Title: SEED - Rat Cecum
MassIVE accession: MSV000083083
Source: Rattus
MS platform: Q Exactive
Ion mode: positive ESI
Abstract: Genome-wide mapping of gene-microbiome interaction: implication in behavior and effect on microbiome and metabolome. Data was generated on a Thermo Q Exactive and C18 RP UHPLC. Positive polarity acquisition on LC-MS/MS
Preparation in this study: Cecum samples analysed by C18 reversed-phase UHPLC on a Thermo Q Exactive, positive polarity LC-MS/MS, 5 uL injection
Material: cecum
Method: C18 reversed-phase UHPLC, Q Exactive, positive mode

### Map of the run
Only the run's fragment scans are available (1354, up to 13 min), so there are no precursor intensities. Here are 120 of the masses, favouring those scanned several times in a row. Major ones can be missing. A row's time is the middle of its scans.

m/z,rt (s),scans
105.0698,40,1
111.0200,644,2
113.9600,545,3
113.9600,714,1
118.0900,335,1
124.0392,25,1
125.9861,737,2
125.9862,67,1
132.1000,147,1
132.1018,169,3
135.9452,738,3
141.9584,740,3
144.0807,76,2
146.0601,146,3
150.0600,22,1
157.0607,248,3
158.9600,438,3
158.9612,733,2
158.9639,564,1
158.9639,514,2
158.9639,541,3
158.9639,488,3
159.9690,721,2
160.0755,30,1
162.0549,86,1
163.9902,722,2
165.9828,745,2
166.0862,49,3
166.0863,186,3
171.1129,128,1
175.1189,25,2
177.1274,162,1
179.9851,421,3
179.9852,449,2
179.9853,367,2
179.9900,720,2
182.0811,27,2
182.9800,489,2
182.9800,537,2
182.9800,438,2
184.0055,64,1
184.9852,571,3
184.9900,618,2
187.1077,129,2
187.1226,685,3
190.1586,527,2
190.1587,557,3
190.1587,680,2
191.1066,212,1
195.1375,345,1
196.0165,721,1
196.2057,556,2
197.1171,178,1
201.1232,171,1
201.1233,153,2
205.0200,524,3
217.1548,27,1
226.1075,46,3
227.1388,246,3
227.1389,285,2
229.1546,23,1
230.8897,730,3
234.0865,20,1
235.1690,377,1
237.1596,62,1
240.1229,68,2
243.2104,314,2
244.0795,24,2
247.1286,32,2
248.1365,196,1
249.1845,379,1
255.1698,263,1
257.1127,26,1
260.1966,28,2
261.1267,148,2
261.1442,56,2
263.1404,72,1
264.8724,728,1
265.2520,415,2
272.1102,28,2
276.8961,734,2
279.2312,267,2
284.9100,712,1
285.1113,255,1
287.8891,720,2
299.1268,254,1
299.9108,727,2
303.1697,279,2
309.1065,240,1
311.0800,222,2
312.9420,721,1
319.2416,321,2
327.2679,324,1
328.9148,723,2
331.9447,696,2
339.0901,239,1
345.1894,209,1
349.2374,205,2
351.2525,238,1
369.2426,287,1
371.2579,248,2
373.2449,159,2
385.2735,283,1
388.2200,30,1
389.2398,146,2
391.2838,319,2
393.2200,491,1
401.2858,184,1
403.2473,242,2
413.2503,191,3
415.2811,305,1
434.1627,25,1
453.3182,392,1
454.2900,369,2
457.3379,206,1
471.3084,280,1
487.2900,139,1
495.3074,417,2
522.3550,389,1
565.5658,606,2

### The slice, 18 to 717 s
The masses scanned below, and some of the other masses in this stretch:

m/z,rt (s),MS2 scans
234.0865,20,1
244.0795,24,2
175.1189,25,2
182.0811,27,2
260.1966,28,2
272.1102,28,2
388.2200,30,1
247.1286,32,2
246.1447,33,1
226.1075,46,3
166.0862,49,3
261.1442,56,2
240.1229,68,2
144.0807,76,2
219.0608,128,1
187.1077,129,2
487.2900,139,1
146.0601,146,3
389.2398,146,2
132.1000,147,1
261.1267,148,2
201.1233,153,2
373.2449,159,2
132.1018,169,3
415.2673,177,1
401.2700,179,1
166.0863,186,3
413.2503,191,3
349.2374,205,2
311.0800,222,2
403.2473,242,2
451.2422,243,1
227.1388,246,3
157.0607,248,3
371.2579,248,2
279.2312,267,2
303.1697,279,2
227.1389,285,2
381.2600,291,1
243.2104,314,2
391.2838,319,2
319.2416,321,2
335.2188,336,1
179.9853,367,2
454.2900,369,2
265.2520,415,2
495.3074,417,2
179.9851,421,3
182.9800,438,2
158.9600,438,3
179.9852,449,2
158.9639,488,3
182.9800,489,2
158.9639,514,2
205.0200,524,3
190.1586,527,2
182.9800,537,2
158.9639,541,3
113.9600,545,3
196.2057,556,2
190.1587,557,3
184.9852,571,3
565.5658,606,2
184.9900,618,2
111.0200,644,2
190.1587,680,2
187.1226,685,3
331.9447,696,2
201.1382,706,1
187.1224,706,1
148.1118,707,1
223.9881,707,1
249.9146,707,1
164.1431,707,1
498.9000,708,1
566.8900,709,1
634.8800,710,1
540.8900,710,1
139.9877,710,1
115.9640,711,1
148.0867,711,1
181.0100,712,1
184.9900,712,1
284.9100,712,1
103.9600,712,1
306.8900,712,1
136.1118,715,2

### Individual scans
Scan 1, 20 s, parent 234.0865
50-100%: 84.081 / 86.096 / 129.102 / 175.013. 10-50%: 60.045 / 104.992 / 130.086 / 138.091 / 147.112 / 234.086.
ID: The ion is C7H18NNaO4P+. This ion alone may not settle the call. (p = 0.96).
Peak assignments:
60.045 C2H6NO+ (C5H12NaO3P lost)
84.081 C5H10N+
86.096 C5H12N+ (C2H6NaO4P lost)
175.013 C4H9NaO4P+ (C3H9N lost)
234.086 C7H18NNaO4P+ precursor

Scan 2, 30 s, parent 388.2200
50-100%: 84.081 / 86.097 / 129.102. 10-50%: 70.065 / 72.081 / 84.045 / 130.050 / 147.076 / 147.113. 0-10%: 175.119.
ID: The ion is C16H30N5O6+. (p = 0.91).
Peak assignments:
70.065 C4H8N+
72.081 C4H10N+
84.045 C4H6NO+
84.081 C5H10N+
86.097 C5H12N+
129.102 C6H13N2O+
130.050 C5H8NO3+
147.076 C5H11N2O3+
147.113 C6H15N2O2+
175.119 C6H15N4O2+

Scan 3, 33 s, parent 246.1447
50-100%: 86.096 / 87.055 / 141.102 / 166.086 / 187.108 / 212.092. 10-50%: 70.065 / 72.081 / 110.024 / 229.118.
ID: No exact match. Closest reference: aspartylleucine, CC(C)CC(NC(=O)C(N)CC(=O)O)C(=O)O ([M+H]+ 247.1288), shifted by -0.9840 (+HN -O). That gives C10H19N3O4 ([M+H]+). Treat the relationship as a lead only.
Peak assignments:
70.065 C4H8N+ (C6H12N2O4 lost)
72.081 C4H10N+ (C6H10N2O4 lost)
86.096 C5H12N+ (C5H8N2O4 lost)
87.055 C3H7N2O+ (C7H13NO3 lost)
110.024 C5H4NO2+
141.102 C7H13N2O+ (C3H7NO3 lost)
166.086 C9H12NO2+
187.108 C8H15N2O3+ (C2H5NO lost)
229.118 C10H17N2O4+ (NH3 lost)

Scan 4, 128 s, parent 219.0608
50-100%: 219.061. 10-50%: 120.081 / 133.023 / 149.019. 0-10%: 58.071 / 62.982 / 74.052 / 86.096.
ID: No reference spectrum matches. Formula: undetermined.

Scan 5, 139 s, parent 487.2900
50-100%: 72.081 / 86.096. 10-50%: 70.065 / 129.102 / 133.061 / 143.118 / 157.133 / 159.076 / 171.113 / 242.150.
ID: Ion C21H39N6O7+, likely [M+H]+ of C21H38N6O7; structure open. (p = 0.75).
Peak assignments:
70.065 C4H8N+
72.081 C4H10N+
86.096 C5H12N+
129.102 C6H13N2O+
133.061 C4H9N2O3+
143.118 C7H15N2O+
157.133 C8H17N2O+
159.076 C6H11N2O3+
171.113 C8H15N2O2+
242.150 C11H20N3O3+

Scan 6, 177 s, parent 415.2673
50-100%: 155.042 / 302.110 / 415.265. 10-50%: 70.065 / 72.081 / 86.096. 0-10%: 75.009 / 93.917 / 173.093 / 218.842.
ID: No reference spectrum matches. Formula: undetermined. Low-mass fragments fit 86.096 C5H12N+, 72.081 C4H10N+, 70.065 C4H8N+. Commonly read as 86.096 (leucine or isoleucine immonium), 70.065 (proline immonium), though other structures fit.

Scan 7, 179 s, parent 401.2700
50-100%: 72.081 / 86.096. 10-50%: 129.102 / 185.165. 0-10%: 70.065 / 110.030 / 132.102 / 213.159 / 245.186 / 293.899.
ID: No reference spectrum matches. Formula: undetermined. Low-mass fragments fit 132.102 C6H14NO2+, 86.096 C5H12N+, 72.081 C4H10N+, 70.065 C4H8N+. Commonly read as 86.096 (leucine or isoleucine immonium), though other structures fit.

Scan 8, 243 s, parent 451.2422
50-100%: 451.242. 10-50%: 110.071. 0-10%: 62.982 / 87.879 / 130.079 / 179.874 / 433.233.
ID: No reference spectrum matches. Formula: undetermined. Losses from the precursor: H2O to 433.233. Low-mass fragments fit 110.071 C5H8N3+. Commonly read as 110.071 (histidine immonium), though other structures fit.

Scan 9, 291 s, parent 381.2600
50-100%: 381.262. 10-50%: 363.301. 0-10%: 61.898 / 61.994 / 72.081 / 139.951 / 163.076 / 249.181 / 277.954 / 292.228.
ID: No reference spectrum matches. Formula: undetermined. Low-mass fragments fit 72.081 C4H10N+.

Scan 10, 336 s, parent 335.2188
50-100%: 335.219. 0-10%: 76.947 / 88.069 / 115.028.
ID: Best ion formula, uncertain: C18H32NaO4+.

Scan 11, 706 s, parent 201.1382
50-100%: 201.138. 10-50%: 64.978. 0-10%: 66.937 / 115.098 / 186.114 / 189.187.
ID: Best ion formula, uncertain: C13H17N2+. This scan alone may not settle the call.

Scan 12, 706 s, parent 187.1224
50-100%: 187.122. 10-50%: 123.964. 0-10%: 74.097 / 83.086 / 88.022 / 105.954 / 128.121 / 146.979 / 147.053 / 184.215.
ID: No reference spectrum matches. Formula: undetermined. Low-mass fragments fit 83.086 C6H11+.

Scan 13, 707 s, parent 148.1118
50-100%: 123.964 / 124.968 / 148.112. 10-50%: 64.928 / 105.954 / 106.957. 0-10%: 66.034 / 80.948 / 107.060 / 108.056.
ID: The ion is C10H14N+. May be an in-source fragment. Some main peaks are unassigned, so the spectrum may be mixed.

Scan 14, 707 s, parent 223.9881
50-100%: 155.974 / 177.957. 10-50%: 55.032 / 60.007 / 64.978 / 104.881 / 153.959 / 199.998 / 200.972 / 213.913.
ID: Reads as inorganic or metal-containing ion. (p = 0.65)

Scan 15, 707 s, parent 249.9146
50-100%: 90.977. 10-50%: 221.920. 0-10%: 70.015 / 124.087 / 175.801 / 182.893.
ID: Reads as inorganic or metal-containing ion. (p = 0.80)

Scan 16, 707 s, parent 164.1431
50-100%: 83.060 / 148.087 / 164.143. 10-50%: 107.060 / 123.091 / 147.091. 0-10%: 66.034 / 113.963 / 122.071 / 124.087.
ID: Best ion formula, uncertain: C11H18N+.

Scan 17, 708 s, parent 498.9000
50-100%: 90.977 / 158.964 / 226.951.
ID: Reads as salt cluster ion. (p = 0.96)

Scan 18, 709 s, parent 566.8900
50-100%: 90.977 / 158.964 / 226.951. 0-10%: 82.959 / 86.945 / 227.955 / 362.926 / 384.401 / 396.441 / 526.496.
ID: Reads as salt cluster ion. (p = 0.80)

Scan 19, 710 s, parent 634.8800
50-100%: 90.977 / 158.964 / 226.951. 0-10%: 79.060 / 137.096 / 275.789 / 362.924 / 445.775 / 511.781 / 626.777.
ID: Reads as salt cluster ion. (p = 0.80)

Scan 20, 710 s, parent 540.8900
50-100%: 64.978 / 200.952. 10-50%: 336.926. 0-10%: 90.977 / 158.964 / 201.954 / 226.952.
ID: Reads as inorganic or metal-containing ion. (p = 0.80)

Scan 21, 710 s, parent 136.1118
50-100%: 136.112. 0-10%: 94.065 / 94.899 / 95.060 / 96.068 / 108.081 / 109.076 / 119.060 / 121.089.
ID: The ion is C9H14N+.

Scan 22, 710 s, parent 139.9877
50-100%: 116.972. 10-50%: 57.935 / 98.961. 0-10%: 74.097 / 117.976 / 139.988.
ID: Reads as inorganic or metal-containing ion. (p = 0.80)

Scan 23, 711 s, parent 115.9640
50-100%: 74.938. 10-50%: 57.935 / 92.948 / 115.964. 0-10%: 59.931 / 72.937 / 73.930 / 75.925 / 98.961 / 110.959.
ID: Reads as inorganic or metal-containing ion. (p = 0.80)

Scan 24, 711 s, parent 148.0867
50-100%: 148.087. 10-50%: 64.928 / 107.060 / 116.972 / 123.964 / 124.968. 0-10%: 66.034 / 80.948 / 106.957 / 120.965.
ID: Best ion formula, uncertain: C8H10N3+. May be an in-source fragment.

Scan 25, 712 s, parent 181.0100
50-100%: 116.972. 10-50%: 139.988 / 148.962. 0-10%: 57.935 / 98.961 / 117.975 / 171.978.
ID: Reads as inorganic or metal-containing ion. (p = 0.80)

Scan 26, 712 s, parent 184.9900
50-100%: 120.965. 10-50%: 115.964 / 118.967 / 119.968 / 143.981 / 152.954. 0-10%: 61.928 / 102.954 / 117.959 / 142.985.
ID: Reads as inorganic or metal-containing ion. (p = 0.80)

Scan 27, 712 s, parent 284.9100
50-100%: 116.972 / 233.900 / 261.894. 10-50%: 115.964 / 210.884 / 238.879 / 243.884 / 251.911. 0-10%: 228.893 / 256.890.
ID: Reads as inorganic or metal-containing ion. (p = 0.80)

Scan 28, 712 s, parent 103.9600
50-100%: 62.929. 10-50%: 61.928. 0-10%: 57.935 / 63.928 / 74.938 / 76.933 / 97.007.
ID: Reads as inorganic or metal-containing ion. (p = 0.80)

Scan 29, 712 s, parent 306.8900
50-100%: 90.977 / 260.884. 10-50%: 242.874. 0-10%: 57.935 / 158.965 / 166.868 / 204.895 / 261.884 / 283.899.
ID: Reads as inorganic or metal-containing ion. (p = 0.80)

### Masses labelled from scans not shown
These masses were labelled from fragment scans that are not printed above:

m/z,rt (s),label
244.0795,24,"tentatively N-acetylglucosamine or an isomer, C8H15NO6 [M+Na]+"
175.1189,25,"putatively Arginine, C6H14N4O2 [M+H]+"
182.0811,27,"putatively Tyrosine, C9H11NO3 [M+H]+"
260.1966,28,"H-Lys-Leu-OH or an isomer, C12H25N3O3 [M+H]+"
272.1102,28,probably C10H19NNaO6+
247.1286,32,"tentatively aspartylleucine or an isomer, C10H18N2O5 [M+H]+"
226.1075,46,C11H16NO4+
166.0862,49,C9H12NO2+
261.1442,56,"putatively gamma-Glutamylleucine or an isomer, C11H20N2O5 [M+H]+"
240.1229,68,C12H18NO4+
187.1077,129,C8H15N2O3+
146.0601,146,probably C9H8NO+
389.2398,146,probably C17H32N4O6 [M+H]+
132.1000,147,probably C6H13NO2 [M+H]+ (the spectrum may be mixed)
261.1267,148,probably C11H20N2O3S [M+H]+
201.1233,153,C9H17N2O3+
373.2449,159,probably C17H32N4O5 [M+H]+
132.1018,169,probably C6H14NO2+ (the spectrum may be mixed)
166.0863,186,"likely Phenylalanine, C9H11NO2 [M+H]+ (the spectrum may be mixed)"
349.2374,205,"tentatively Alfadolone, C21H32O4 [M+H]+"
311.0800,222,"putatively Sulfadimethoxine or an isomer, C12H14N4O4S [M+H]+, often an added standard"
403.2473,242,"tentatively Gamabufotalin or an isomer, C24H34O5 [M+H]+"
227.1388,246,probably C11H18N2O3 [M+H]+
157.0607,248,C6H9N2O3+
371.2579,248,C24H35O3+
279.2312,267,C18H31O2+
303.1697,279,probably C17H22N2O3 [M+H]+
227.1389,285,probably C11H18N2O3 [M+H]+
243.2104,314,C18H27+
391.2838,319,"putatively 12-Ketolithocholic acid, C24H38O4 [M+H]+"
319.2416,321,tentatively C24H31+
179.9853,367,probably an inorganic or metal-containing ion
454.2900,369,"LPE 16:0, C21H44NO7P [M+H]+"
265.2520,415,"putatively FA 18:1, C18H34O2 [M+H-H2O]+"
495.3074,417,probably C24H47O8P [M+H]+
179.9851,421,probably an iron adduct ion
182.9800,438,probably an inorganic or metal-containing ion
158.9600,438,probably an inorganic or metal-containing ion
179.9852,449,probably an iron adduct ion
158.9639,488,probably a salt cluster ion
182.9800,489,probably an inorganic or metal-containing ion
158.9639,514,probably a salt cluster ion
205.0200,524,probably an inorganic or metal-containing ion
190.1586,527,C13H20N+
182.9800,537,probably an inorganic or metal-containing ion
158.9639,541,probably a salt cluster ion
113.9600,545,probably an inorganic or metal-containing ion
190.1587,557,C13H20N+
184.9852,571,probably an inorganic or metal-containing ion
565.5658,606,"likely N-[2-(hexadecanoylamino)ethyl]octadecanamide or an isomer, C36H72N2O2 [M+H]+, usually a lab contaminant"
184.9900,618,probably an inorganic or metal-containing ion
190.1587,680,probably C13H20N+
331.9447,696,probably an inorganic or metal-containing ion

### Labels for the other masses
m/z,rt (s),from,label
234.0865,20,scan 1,probably C7H18NNaO4P+
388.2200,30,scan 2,C16H30N5O6+
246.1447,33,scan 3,probably C10H19N3O4 [M+H]+
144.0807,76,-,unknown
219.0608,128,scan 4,unknown
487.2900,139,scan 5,probably C21H38N6O7 [M+H]+
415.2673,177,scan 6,unknown
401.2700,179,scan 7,unknown
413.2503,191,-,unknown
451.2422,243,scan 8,unknown
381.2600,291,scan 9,unknown
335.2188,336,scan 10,tentatively C18H32NaO4+
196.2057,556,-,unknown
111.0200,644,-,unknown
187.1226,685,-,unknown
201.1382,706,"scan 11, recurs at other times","tentatively C13H17N2+ (perhaps background, or a peak's tail)"
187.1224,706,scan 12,unknown
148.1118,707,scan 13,probably C10H14N+ (the spectrum may be mixed)
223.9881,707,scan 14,probably an inorganic or metal-containing ion
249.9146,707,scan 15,probably an inorganic or metal-containing ion
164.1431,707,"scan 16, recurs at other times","tentatively C11H18N+ (perhaps background, or a peak's tail)"
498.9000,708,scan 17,probably a salt cluster ion
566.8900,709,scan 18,probably a salt cluster ion
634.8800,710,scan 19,probably a salt cluster ion
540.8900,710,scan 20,probably an inorganic or metal-containing ion
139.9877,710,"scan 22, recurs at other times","probably an inorganic or metal-containing ion (perhaps background, or a peak's tail)"
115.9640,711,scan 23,probably an inorganic or metal-containing ion
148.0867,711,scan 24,tentatively C8H10N3+
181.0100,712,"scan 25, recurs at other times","probably an inorganic or metal-containing ion (perhaps background, or a peak's tail)"
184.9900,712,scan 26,probably an inorganic or metal-containing ion
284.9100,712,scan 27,probably an inorganic or metal-containing ion
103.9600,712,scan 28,probably an inorganic or metal-containing ion
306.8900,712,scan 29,probably an inorganic or metal-containing ion
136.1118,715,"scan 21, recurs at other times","probably C9H14N+ (perhaps background, or a peak's tail)"